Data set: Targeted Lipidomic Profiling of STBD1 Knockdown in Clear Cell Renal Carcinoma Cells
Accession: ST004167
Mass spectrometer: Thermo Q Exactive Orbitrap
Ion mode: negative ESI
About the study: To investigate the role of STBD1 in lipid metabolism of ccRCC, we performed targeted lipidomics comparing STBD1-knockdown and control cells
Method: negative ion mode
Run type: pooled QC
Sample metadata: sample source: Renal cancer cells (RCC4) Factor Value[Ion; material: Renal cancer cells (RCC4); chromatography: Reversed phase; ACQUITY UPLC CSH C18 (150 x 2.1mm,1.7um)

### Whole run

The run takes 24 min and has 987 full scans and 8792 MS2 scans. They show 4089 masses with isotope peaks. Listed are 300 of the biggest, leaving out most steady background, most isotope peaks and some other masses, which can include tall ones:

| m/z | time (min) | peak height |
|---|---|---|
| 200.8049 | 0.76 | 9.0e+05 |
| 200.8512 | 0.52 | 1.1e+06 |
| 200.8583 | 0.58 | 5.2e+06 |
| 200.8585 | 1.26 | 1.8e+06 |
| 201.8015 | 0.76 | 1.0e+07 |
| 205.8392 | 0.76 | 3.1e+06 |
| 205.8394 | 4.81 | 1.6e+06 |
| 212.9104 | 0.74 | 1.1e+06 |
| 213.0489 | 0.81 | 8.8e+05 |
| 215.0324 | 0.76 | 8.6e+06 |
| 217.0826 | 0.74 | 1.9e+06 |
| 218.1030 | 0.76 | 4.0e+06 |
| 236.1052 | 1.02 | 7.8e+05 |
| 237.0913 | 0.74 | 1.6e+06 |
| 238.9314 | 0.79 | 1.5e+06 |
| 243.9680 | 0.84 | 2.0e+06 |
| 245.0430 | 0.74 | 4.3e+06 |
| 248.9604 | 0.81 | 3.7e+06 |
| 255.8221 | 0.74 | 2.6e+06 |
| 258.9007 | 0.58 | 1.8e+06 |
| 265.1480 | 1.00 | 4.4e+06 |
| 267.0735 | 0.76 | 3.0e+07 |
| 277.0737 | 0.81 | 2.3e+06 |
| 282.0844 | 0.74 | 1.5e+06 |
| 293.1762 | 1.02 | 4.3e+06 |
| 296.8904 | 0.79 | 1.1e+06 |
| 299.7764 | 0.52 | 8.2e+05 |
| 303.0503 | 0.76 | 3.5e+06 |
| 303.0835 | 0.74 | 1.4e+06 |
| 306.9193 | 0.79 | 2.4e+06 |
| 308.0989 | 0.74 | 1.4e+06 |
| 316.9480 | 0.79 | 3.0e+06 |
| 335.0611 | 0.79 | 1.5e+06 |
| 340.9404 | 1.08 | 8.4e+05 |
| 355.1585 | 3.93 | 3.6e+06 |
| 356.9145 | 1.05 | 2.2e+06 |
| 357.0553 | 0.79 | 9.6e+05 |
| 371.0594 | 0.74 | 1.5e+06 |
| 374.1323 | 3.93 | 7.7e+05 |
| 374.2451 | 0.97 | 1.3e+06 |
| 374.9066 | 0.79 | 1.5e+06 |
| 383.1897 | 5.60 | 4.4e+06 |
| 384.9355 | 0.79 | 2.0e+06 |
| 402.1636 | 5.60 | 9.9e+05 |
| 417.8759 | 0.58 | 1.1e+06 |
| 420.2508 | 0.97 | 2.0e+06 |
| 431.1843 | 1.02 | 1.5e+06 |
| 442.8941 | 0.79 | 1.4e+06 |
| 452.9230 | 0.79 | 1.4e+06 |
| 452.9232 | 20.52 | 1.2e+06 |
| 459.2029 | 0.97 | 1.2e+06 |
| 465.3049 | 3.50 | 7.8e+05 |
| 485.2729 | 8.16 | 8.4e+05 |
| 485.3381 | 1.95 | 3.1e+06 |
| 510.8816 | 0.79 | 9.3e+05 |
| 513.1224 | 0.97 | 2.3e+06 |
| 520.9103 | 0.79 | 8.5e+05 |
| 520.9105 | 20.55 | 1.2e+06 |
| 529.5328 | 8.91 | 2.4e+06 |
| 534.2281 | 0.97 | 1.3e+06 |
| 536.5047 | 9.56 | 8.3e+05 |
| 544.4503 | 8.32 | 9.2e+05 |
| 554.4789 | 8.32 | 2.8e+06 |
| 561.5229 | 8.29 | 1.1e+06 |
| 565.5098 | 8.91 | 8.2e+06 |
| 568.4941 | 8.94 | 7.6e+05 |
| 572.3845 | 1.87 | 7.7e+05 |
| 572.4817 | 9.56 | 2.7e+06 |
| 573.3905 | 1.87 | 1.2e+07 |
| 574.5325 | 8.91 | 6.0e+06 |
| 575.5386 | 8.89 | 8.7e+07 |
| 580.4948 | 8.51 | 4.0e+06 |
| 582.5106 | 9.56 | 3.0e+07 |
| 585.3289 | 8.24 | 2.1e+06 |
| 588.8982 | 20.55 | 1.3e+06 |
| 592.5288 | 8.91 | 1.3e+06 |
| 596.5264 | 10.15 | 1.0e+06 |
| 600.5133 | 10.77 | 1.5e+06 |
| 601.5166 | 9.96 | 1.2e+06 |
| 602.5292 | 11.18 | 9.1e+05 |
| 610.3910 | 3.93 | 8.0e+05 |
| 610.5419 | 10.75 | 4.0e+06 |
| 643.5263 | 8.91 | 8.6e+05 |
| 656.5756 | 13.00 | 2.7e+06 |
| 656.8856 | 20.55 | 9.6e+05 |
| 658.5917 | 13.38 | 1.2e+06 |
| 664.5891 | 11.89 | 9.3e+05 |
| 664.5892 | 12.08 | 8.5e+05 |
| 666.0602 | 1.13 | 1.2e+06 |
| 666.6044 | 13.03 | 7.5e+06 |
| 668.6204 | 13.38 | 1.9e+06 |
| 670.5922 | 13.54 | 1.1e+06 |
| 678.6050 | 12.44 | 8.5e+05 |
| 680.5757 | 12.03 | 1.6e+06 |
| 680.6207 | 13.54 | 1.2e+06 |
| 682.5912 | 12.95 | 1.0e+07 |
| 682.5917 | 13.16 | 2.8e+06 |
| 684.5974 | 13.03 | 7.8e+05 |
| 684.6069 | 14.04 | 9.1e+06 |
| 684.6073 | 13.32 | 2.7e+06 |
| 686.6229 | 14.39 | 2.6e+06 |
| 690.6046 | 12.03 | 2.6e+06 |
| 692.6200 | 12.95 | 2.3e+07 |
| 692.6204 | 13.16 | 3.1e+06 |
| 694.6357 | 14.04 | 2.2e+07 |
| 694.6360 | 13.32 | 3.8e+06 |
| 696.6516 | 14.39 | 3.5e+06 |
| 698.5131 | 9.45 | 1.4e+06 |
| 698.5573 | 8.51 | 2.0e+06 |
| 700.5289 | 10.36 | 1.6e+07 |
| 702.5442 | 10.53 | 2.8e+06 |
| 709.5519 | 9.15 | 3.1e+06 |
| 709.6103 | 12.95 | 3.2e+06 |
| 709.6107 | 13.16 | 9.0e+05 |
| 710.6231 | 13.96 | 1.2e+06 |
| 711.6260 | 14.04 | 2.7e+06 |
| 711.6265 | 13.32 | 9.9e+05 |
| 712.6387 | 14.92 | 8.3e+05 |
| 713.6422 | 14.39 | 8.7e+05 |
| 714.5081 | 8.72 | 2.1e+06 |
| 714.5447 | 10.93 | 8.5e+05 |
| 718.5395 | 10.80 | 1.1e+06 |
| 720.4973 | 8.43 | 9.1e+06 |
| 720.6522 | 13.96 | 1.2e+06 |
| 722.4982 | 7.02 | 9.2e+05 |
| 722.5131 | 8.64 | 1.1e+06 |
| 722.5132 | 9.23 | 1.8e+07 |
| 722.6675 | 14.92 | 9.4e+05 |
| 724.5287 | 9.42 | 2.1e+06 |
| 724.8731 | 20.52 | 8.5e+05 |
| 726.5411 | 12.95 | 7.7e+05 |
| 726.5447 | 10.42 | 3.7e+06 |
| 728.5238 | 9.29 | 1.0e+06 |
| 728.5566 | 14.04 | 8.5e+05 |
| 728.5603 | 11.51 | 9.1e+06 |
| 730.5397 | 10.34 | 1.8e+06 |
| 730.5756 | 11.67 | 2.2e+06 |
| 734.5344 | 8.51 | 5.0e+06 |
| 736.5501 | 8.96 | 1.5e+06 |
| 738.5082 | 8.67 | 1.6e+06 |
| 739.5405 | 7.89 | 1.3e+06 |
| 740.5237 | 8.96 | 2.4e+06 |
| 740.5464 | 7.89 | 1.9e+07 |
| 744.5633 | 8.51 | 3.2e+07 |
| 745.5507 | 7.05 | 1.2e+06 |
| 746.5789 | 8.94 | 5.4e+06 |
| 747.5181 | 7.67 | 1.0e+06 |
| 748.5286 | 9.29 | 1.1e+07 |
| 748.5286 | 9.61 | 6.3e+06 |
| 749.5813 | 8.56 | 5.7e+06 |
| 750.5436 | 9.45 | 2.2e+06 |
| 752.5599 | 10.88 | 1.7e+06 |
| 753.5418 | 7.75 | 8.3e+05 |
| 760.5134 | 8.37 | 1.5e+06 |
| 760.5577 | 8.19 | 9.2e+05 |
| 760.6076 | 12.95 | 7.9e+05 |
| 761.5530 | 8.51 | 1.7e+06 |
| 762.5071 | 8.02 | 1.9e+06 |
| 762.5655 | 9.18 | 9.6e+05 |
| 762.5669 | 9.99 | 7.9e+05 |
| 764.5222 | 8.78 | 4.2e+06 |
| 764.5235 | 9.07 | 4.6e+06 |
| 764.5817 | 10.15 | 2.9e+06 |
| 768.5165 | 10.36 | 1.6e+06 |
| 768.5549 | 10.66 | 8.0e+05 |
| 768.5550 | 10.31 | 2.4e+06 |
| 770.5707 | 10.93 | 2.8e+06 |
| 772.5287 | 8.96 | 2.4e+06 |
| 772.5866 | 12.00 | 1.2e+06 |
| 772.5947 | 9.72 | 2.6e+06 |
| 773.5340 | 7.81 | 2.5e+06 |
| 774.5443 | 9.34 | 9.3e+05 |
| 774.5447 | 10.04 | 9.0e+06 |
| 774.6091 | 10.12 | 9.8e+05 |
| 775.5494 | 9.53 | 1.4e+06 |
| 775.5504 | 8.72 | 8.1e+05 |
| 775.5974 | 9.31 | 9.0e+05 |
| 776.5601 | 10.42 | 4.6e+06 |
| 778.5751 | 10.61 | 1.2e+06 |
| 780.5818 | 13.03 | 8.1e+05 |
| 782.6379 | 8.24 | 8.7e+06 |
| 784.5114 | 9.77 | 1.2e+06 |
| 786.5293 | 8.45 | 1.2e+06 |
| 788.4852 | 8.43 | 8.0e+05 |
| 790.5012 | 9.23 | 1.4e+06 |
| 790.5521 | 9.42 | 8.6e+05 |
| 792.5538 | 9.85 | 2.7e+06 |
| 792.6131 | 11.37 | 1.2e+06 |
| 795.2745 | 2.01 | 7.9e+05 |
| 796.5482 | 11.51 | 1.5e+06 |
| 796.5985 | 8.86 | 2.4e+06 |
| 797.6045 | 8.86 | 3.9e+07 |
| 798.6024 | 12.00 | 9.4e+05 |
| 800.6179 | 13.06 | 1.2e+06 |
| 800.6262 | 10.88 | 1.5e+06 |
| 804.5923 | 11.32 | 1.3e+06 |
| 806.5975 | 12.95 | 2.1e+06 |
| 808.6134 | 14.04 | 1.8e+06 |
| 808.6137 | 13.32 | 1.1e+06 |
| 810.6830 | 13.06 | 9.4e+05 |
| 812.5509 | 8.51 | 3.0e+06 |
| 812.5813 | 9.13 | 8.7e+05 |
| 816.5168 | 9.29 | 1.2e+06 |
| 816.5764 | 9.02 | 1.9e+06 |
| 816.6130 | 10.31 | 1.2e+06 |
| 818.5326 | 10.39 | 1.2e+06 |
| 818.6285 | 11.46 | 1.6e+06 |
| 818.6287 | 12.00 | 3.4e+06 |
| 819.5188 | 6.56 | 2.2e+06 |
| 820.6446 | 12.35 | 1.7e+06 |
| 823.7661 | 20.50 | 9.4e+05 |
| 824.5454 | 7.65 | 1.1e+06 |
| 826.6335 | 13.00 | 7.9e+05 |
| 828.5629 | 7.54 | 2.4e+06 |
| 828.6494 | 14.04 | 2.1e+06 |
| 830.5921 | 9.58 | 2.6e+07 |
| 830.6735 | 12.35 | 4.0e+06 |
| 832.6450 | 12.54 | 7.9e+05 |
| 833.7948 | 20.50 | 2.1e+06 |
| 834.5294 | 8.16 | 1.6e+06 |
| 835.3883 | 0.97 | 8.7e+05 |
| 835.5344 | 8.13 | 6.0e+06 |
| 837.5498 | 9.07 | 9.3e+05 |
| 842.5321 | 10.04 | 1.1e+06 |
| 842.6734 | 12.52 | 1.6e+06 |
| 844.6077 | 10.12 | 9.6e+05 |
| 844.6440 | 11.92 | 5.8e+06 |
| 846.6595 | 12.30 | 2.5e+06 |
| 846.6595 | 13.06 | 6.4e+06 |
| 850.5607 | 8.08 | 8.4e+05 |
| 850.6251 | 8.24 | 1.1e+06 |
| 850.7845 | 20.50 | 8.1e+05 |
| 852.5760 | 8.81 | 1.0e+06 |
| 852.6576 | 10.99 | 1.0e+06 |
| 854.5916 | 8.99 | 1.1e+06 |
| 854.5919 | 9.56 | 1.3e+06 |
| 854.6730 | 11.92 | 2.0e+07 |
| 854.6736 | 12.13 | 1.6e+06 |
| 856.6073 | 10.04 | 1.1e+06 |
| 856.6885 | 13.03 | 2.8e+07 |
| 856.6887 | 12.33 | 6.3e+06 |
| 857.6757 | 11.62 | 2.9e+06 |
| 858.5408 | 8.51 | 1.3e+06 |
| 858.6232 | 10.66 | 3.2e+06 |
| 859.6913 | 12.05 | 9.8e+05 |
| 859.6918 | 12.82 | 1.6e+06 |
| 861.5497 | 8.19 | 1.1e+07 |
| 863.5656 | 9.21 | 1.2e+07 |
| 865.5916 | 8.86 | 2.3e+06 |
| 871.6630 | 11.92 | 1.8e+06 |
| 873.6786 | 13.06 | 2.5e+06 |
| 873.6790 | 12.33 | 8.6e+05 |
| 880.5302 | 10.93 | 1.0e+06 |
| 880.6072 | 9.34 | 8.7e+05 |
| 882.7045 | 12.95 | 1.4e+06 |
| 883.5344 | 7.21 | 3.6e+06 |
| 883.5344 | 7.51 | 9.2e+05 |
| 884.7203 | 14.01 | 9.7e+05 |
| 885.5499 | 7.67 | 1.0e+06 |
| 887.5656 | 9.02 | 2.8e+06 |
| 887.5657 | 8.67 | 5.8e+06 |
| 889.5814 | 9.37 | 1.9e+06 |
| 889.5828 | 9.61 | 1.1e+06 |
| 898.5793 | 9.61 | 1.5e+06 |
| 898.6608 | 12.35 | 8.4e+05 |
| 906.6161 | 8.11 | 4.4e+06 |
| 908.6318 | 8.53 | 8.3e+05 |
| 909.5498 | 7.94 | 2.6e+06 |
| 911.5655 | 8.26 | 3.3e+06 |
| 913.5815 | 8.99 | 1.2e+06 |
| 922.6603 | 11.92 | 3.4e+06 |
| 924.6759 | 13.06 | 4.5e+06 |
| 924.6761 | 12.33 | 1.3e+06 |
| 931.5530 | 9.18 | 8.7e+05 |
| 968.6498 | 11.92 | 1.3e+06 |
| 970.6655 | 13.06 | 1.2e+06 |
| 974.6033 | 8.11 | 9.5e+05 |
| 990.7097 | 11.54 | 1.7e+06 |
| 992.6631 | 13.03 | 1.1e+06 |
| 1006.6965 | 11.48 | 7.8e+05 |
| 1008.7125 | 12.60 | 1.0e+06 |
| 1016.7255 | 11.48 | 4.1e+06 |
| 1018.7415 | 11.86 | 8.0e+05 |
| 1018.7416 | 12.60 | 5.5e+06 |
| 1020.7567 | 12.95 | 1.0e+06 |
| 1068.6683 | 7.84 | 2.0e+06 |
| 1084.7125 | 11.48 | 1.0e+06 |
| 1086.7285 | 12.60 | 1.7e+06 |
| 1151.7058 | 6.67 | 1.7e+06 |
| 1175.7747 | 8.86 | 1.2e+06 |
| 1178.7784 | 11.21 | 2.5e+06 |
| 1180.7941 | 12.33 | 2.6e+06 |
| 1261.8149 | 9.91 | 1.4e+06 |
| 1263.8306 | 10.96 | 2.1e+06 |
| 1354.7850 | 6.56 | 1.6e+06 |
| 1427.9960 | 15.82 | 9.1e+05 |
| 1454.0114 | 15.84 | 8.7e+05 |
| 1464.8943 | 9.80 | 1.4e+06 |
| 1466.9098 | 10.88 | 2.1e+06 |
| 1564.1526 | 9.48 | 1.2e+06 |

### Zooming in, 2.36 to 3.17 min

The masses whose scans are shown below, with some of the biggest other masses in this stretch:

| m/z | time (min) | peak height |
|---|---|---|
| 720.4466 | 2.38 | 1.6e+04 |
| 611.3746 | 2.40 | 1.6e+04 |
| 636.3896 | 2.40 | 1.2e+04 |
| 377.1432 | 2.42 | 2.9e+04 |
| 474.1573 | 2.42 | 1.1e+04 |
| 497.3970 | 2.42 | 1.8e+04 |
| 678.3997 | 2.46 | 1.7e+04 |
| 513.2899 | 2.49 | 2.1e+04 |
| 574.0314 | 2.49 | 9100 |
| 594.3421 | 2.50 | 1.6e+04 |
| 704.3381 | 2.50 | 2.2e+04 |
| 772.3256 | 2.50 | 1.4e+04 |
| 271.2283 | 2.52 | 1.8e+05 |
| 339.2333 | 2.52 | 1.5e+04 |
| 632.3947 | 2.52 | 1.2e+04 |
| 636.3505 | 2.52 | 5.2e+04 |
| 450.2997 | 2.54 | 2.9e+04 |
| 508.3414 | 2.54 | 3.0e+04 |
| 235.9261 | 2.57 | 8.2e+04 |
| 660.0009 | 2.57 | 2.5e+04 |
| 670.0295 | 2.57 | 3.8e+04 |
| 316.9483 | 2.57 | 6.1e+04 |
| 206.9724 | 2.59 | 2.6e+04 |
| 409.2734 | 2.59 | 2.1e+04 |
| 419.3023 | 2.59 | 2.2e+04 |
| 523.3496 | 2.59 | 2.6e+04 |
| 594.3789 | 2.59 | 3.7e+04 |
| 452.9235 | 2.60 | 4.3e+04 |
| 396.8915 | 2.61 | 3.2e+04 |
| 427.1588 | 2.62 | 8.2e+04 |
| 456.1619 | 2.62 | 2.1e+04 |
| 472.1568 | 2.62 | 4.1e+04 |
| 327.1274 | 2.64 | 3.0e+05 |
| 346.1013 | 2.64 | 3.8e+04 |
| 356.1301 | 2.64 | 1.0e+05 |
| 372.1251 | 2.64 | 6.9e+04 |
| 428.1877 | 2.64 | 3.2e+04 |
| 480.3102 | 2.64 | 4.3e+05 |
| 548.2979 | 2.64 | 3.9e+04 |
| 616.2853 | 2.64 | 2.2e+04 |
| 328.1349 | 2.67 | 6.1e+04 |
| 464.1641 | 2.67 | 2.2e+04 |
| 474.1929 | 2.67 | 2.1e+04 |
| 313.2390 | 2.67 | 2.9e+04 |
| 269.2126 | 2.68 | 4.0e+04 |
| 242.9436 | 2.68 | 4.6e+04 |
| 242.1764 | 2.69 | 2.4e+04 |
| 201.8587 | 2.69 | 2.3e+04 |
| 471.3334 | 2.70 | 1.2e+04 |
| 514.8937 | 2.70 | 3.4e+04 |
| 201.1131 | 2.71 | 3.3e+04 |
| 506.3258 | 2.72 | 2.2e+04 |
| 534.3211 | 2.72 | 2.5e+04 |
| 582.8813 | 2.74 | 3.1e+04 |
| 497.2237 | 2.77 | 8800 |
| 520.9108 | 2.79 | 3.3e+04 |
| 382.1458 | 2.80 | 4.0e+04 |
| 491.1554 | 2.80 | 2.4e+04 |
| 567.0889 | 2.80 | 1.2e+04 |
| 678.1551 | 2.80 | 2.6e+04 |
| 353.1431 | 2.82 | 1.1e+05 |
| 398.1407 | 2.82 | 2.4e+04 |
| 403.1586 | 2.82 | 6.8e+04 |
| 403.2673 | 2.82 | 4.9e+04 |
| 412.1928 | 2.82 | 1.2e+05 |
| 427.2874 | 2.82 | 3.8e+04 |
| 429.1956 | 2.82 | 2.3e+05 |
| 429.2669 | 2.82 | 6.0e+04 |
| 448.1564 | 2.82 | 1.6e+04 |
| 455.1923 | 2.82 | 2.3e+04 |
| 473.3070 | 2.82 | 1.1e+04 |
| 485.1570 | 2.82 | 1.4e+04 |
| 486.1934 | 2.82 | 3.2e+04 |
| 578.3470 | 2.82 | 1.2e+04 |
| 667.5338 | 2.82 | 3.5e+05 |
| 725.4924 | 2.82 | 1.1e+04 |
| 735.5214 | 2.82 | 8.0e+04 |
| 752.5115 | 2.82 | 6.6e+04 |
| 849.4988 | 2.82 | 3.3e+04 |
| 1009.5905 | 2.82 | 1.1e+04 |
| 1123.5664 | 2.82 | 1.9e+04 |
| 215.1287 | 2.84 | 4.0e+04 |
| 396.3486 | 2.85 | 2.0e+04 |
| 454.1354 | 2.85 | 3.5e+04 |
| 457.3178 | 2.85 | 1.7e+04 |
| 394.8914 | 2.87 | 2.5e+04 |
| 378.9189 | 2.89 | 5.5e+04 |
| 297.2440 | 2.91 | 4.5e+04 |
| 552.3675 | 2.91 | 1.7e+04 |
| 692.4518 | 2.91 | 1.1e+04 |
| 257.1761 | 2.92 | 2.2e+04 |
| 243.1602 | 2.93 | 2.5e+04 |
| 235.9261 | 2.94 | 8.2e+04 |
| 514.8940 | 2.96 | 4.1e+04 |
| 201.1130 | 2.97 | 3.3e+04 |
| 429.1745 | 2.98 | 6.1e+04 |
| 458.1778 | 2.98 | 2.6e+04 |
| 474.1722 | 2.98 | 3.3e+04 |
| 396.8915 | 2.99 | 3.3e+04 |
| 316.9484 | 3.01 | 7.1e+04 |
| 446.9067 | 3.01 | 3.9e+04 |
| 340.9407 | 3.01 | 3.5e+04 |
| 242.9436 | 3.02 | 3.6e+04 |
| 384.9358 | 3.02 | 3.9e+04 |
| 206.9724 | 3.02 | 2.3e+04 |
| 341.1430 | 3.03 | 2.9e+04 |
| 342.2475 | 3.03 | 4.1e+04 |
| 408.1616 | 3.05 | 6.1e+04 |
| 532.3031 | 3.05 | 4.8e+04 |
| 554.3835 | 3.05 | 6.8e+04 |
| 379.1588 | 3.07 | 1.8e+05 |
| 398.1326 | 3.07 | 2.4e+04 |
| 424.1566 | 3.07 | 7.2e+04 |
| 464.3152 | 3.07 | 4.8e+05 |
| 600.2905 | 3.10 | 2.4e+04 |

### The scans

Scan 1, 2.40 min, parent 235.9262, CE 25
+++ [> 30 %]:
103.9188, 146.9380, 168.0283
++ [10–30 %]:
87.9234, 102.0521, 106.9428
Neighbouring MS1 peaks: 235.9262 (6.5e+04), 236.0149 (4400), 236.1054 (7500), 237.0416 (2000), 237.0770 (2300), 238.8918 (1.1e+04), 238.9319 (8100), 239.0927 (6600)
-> Reads as inorganic or metal-containing ion.

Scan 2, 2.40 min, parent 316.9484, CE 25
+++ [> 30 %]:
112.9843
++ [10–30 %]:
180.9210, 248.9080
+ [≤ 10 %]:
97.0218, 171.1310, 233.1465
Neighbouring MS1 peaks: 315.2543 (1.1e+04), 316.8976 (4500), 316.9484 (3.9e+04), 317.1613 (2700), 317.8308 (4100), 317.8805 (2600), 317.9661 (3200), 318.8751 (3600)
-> Reads as inorganic or metal-containing ion.

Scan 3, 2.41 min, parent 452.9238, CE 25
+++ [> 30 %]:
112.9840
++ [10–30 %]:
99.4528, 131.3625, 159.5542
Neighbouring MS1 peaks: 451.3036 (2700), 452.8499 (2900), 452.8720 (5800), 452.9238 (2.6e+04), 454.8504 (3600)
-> Reads as inorganic or metal-containing ion. This scan alone may not settle the call.

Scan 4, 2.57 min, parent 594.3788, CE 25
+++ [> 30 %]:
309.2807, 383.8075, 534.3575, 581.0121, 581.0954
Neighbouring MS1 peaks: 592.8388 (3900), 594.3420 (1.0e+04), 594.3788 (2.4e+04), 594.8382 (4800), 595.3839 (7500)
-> Fragment formulas: 534.3575 C27H53NO7P-, 309.2807 C20H37O2-. LPC 20:1, C28H56NO7P, [M+HCOO]-; lysophosphatidylcholine by its class-specific fragments.

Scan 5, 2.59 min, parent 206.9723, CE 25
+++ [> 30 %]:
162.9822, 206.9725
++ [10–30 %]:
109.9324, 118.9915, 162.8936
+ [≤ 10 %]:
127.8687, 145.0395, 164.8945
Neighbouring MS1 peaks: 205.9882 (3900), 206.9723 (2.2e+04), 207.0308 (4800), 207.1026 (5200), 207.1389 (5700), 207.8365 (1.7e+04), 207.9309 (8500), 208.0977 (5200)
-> Reads as inorganic or metal-containing ion.

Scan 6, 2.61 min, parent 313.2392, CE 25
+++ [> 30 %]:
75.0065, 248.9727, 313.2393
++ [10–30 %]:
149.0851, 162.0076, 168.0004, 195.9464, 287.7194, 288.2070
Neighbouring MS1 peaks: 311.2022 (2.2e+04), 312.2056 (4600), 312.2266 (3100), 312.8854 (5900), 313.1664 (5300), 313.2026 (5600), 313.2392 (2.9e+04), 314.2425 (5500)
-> Ion formula probably C18H33O4-. This scan alone may not settle the call. Much of the strong signal is not assigned to this ion.

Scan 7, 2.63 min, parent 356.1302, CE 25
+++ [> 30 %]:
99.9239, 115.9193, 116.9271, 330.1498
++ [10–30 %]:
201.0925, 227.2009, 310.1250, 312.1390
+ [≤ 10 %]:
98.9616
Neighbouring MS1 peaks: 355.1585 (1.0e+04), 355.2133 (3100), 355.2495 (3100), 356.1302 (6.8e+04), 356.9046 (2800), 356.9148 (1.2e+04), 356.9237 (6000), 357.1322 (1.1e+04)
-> Precursor loses CO2 to 312.1390, CH2O2 to 310.1250.

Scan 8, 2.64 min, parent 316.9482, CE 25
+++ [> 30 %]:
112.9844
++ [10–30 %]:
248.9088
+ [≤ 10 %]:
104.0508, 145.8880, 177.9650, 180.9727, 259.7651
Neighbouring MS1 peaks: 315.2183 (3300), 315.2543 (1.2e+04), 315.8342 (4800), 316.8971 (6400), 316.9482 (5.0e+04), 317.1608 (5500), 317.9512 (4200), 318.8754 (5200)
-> Reads as inorganic or metal-containing ion.

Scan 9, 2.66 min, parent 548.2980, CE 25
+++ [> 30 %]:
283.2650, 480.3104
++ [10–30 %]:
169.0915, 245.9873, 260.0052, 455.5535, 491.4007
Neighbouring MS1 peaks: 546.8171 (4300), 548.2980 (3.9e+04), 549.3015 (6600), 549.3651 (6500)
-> Formula candidates: C26H47NO9P- 0.21.

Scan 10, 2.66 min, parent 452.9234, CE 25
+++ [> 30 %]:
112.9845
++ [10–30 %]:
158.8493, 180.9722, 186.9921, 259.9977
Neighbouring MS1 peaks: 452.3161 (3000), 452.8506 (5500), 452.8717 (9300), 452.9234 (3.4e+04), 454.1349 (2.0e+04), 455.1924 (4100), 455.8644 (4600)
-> Reads as inorganic or metal-containing ion.

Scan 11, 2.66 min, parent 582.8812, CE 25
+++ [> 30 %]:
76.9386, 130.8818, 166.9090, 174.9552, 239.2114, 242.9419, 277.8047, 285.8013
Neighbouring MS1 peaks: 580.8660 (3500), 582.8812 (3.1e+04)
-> Reads as inorganic or metal-containing ion.

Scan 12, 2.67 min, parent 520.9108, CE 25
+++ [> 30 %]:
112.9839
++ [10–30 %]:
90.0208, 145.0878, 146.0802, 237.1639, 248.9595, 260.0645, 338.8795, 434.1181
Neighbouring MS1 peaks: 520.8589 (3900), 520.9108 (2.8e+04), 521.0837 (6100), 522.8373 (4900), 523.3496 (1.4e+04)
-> Reads as inorganic or metal-containing ion. This scan alone may not settle the call.

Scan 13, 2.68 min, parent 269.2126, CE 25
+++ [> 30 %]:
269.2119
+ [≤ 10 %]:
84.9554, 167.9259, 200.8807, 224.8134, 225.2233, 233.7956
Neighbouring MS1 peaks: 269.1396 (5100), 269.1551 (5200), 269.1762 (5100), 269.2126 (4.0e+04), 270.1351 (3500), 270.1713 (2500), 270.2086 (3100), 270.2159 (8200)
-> Ion formula probably C16H29O3-. This scan alone may not settle the call.

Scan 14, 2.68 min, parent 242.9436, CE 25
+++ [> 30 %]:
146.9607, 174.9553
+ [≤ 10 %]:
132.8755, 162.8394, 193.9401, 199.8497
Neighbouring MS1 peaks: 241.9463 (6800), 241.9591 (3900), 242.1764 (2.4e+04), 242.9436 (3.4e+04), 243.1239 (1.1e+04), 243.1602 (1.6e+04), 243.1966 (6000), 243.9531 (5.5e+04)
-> Reads as inorganic or metal-containing ion. The spectrum may be mixed.

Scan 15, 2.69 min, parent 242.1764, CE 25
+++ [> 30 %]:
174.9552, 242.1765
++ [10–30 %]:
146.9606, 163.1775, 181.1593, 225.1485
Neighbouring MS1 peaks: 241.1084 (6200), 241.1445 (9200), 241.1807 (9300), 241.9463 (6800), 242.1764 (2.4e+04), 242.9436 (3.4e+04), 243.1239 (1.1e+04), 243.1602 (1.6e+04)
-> Ion formula probably C13H24NO3-. The call may need more than this one scan.

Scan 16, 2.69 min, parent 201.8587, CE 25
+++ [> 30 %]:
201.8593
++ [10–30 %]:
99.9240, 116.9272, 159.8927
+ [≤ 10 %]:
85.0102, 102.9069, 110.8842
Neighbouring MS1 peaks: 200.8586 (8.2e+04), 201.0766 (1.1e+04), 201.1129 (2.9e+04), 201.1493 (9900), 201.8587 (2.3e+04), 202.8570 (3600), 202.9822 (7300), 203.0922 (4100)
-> Reads as inorganic or metal-containing ion. This scan alone may not settle the call.

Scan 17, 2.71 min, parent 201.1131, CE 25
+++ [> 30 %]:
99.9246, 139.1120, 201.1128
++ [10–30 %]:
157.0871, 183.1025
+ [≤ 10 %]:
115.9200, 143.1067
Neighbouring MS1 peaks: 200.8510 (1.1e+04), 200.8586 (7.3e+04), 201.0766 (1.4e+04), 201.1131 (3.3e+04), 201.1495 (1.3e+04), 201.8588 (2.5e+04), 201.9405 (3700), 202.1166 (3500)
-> Ion formula probably C10H17O4-. The call may need more than this one scan. The spectrum may be mixed.

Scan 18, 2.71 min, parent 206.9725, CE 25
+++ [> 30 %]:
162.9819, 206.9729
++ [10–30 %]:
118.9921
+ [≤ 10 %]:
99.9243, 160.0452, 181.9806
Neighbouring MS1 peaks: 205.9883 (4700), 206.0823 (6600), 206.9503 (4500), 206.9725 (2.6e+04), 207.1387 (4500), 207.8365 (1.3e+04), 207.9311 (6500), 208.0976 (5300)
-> Reads as inorganic or metal-containing ion.

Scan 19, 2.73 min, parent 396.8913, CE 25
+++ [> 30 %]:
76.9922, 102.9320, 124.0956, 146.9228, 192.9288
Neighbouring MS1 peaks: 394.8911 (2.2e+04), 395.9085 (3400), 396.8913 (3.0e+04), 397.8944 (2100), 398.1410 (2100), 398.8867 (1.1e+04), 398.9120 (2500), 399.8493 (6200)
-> Reads as inorganic or metal-containing ion.

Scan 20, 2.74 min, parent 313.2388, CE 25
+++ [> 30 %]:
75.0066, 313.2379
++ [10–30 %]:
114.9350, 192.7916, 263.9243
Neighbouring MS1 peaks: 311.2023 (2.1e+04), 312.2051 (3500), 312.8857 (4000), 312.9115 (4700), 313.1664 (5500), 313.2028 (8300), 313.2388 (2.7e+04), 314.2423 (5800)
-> Ion formula probably C18H33O4-. This scan alone may not settle the call. Much of the strong signal is not assigned to this ion.

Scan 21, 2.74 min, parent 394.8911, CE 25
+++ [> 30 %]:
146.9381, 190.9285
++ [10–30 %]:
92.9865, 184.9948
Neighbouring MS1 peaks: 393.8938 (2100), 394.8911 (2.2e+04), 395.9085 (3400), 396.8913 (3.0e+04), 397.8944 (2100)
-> Reads as inorganic or metal-containing ion.

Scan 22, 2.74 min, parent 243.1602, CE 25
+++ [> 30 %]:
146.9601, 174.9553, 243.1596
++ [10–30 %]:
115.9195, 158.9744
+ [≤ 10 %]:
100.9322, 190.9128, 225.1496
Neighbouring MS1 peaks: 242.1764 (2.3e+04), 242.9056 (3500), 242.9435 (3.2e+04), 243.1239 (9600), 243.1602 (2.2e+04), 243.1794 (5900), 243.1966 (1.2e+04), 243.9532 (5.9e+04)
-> Ion formula probably C13H23O4-. Much of the strong signal is not assigned to this ion. The spectrum may be mixed.

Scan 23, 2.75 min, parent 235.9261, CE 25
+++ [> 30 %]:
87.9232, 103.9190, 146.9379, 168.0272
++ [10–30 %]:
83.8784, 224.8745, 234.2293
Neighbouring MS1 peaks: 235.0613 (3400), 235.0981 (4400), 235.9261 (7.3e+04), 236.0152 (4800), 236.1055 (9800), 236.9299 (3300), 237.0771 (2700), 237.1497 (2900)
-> Reads as inorganic or metal-containing ion.

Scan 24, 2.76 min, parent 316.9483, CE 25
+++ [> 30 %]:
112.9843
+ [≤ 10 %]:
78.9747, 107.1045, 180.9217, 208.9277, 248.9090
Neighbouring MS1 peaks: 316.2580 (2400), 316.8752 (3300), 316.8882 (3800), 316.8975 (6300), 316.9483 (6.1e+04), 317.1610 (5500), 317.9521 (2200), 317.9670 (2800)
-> Reads as inorganic or metal-containing ion.

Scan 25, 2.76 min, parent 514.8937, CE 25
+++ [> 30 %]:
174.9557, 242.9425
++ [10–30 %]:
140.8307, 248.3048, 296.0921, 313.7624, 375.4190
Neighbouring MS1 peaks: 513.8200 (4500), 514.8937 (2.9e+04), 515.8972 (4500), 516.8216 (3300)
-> Reads as inorganic or metal-containing ion.

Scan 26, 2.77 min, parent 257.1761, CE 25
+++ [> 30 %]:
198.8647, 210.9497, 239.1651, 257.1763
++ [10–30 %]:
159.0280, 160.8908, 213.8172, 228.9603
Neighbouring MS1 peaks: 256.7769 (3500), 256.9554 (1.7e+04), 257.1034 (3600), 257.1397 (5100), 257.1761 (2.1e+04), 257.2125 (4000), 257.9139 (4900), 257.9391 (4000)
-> Reads as inorganic or metal-containing ion. The spectrum may be mixed.

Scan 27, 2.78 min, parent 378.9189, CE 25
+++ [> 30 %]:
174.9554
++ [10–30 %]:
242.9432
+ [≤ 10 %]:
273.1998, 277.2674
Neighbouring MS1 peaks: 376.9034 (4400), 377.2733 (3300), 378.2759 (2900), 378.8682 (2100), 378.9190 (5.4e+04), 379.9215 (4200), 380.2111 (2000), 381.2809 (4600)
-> Reads as inorganic or metal-containing ion.

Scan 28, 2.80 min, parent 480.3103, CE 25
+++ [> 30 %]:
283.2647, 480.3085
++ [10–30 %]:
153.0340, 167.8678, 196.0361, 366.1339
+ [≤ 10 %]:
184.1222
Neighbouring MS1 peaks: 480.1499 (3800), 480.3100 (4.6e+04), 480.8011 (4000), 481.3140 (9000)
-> Probably LPE 18:0, C23H48NO7P, as [M-H]-.

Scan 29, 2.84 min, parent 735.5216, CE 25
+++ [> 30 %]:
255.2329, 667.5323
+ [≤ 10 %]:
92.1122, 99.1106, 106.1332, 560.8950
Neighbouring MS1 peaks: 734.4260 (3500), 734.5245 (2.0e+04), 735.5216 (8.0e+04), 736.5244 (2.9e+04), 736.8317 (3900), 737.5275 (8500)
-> Formula candidates: C46H71O7- 0.66. Top candidate: [M-H]- of C46H72O7.

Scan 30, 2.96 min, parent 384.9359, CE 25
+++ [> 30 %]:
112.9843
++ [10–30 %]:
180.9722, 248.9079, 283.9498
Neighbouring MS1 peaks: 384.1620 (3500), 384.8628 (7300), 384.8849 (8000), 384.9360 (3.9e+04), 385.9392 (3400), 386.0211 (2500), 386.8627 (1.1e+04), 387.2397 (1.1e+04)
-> Reads as inorganic or metal-containing ion.

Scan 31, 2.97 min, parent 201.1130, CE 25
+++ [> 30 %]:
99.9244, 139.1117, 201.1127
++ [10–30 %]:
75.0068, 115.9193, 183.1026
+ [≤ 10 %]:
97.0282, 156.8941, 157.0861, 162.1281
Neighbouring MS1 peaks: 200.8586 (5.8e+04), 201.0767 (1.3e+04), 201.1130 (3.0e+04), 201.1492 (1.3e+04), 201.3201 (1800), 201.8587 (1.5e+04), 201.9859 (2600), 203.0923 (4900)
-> Ion formula probably C10H17O4-. Another ion of the same compound would help confirm this. The spectrum may be mixed.

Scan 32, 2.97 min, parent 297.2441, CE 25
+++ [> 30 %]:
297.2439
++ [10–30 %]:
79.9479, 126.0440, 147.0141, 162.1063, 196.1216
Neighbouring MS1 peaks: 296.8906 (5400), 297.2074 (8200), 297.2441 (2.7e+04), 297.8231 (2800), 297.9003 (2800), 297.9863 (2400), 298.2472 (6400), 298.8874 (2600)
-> Ion formula probably C18H33O3-. This scan alone may not settle the call.

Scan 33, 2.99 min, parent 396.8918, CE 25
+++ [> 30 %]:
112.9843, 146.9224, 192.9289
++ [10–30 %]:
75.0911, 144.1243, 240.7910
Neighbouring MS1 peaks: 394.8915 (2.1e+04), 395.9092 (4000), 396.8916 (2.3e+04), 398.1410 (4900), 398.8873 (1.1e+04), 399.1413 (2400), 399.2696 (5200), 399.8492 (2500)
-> Reads as inorganic or metal-containing ion.

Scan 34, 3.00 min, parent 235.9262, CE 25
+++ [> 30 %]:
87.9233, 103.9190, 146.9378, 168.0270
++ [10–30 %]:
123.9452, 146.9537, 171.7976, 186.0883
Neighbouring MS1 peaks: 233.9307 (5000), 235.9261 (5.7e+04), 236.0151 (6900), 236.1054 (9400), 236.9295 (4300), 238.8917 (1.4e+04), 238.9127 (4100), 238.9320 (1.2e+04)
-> Reads as inorganic or metal-containing ion.

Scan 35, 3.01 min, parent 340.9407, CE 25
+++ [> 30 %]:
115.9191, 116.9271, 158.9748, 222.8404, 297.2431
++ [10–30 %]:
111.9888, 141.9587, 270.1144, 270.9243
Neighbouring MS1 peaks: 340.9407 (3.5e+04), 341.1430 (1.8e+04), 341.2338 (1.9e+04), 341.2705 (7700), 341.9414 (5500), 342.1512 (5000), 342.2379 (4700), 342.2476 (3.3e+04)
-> Reads as inorganic or metal-containing ion. The spectrum may be mixed.

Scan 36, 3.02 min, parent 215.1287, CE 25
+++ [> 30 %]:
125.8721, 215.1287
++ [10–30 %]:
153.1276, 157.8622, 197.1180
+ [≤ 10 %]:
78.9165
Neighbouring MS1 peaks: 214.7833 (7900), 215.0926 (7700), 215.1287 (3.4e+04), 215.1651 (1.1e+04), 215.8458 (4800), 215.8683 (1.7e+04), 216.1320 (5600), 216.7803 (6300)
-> Assigned product ions: 197.1180 C11H17O3-, 153.1276 C10H17O-. Likely formula C11H20O4 ([M-H]-, ion C11H19O4-).

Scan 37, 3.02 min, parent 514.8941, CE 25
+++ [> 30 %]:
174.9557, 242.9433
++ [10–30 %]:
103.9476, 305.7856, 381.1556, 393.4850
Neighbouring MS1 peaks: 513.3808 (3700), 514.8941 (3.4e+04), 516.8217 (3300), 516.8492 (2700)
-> Reads as inorganic or metal-containing ion.

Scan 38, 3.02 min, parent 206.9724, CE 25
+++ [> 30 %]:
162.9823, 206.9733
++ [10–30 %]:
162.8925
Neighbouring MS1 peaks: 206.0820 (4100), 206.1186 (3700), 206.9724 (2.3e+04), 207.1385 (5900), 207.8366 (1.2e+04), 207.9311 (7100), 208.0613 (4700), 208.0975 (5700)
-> Reads as inorganic or metal-containing ion. This scan alone may not settle the call.

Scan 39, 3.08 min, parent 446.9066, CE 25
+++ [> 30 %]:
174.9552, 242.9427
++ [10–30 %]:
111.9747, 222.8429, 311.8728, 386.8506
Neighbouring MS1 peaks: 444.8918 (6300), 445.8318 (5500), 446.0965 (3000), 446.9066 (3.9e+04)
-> Reads as inorganic or metal-containing ion.

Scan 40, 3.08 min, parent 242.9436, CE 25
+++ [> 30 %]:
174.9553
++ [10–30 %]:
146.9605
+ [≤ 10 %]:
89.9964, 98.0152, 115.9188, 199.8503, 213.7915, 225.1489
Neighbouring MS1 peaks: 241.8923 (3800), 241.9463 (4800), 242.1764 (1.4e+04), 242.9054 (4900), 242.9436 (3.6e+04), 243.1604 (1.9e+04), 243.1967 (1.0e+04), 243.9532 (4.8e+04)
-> Reads as inorganic or metal-containing ion. This scan alone may not settle the call. The spectrum may be mixed.

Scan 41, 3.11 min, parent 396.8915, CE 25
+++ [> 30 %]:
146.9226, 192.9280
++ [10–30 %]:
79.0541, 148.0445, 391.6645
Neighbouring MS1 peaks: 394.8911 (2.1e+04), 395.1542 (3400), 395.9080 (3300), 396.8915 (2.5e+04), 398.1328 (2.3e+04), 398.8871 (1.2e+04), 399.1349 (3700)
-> Reads as inorganic or metal-containing ion.

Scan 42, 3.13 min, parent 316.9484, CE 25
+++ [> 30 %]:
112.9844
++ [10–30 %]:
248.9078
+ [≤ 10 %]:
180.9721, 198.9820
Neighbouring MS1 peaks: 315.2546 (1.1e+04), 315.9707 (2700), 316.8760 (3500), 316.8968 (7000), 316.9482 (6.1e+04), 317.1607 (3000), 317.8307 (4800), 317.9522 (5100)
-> Reads as inorganic or metal-containing ion.

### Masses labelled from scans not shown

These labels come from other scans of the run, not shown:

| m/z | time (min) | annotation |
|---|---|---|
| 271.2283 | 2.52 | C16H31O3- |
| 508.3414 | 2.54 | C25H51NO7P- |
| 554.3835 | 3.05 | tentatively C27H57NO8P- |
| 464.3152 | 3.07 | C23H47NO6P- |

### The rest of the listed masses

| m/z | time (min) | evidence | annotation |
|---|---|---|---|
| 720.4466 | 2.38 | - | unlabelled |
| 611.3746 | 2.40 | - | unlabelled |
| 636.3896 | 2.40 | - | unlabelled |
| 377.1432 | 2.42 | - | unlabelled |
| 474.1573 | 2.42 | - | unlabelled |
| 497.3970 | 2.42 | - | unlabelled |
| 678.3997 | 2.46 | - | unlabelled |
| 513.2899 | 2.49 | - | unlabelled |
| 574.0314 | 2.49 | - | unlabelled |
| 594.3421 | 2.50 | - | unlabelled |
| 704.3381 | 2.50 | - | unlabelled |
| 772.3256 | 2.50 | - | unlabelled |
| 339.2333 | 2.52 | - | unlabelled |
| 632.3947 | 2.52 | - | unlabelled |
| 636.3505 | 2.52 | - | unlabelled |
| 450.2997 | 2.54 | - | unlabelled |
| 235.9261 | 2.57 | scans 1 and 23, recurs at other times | probably an inorganic or metal-containing ion (perhaps background, or a peak's tail) |
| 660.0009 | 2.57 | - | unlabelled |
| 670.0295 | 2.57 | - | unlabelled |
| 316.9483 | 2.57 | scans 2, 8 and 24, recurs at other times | probably an inorganic or metal-containing ion (perhaps background, or a peak's tail) |
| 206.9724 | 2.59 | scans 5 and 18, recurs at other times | probably an inorganic or metal-containing ion (perhaps background, or a peak's tail) |
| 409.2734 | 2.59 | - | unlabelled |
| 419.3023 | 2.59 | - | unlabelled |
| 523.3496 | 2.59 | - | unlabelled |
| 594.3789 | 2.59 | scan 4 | LPC 20:1, C28H56NO7P [M+HCOO]- |
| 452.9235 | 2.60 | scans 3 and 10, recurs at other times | probably an inorganic or metal-containing ion (perhaps background, or a peak's tail) |
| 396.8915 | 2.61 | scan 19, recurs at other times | probably an inorganic or metal-containing ion (perhaps background, or a peak's tail) |
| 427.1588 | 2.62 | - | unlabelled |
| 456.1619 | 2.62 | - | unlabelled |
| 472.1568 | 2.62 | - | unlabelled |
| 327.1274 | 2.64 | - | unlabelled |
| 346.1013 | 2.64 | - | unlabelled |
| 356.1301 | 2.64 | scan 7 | unlabelled |
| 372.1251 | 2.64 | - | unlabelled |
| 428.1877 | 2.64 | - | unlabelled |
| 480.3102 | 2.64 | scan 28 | likely LPE 18:0, C23H48NO7P [M-H]- |
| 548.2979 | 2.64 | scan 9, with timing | probably [M-H+HCOONa]- of the molecule that gives 480.3102 (likely LPE 18:0) |
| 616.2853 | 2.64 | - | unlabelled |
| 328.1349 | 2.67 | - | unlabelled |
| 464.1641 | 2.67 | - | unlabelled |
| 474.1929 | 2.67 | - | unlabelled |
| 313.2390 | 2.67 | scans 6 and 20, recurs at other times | tentatively C18H33O4- (the spectrum may be mixed) (perhaps background, or a peak's tail) |
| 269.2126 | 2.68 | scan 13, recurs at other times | tentatively C16H29O3- (perhaps background, or a peak's tail) |
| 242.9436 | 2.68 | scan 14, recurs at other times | probably an inorganic or metal-containing ion (perhaps background, or a peak's tail) |
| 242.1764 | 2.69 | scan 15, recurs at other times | tentatively C13H24NO3- (perhaps background, or a peak's tail) |
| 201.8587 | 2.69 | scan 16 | probably an inorganic or metal-containing ion |
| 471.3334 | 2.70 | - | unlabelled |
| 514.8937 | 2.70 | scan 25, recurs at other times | probably an inorganic or metal-containing ion (perhaps background, or a peak's tail) |
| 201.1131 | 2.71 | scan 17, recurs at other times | tentatively C10H17O4- (the spectrum may be mixed) (perhaps background, or a peak's tail) |
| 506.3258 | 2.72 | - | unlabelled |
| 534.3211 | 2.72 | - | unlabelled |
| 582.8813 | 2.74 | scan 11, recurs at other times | probably an inorganic or metal-containing ion (perhaps background, or a peak's tail) |
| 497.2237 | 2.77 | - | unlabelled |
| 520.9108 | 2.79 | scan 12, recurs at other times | probably an inorganic or metal-containing ion (perhaps background, or a peak's tail) |
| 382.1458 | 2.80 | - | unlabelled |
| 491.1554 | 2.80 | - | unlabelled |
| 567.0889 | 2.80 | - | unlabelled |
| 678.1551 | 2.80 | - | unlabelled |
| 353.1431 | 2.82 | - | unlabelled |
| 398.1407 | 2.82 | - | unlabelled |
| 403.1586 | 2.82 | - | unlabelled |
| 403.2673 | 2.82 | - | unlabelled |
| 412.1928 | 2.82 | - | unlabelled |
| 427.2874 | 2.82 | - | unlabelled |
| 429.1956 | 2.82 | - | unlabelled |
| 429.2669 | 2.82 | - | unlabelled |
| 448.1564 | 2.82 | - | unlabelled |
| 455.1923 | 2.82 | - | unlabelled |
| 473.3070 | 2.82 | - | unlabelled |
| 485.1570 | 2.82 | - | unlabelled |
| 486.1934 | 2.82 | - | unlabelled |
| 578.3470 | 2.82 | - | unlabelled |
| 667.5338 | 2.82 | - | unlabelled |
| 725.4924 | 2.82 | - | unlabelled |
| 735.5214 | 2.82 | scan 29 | unlabelled |
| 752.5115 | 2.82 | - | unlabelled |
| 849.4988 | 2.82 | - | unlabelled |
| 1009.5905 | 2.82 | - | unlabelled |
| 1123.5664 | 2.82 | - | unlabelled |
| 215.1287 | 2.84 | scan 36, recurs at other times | probably C11H20O4 [M-H]- (perhaps background, or a peak's tail) |
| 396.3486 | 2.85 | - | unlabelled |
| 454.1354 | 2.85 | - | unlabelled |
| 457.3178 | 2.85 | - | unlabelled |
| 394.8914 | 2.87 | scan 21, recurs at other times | probably an inorganic or metal-containing ion (perhaps background, or a peak's tail) |
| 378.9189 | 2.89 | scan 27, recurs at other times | probably an inorganic or metal-containing ion (perhaps background, or a peak's tail) |
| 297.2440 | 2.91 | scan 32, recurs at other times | tentatively C18H33O3- (perhaps background, or a peak's tail) |
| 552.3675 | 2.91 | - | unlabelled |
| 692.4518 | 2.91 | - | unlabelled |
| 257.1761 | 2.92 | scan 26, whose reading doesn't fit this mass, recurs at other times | unlabelled (perhaps background, or a peak's tail) |
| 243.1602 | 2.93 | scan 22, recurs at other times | tentatively C13H23O4- (the spectrum may be mixed) (perhaps background, or a peak's tail) |
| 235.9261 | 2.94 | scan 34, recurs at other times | probably an inorganic or metal-containing ion (perhaps background, or a peak's tail) |
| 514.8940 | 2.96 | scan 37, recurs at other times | probably an inorganic or metal-containing ion (perhaps background, or a peak's tail) |
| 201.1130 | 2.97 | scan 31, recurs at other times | tentatively C10H17O4- (the spectrum may be mixed) (perhaps background, or a peak's tail) |
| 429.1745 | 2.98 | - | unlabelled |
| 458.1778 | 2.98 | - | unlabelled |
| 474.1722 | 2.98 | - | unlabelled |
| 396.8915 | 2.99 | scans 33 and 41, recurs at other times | probably an inorganic or metal-containing ion (perhaps background, or a peak's tail) |
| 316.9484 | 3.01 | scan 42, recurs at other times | probably an inorganic or metal-containing ion (perhaps background, or a peak's tail) |
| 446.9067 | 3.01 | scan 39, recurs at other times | probably an inorganic or metal-containing ion (perhaps background, or a peak's tail) |
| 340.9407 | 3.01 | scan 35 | probably an inorganic or metal-containing ion |
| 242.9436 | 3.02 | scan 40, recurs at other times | probably an inorganic or metal-containing ion (perhaps background, or a peak's tail) |
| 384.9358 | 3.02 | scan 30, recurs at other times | probably an inorganic or metal-containing ion (perhaps background, or a peak's tail) |
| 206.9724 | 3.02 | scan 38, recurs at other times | probably an inorganic or metal-containing ion (perhaps background, or a peak's tail) |
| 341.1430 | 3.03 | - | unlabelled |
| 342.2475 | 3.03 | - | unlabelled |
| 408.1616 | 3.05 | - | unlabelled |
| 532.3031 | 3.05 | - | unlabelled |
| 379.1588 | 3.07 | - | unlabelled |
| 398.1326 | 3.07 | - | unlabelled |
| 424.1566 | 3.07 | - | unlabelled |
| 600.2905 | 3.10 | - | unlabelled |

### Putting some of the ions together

- At 2.64 min, 2 masses probably come from one molecule, likely LPE 18:0 (C23H48NO7P): 480.3102 [M-H]- and 548.2979 [M-H+HCOONa]-.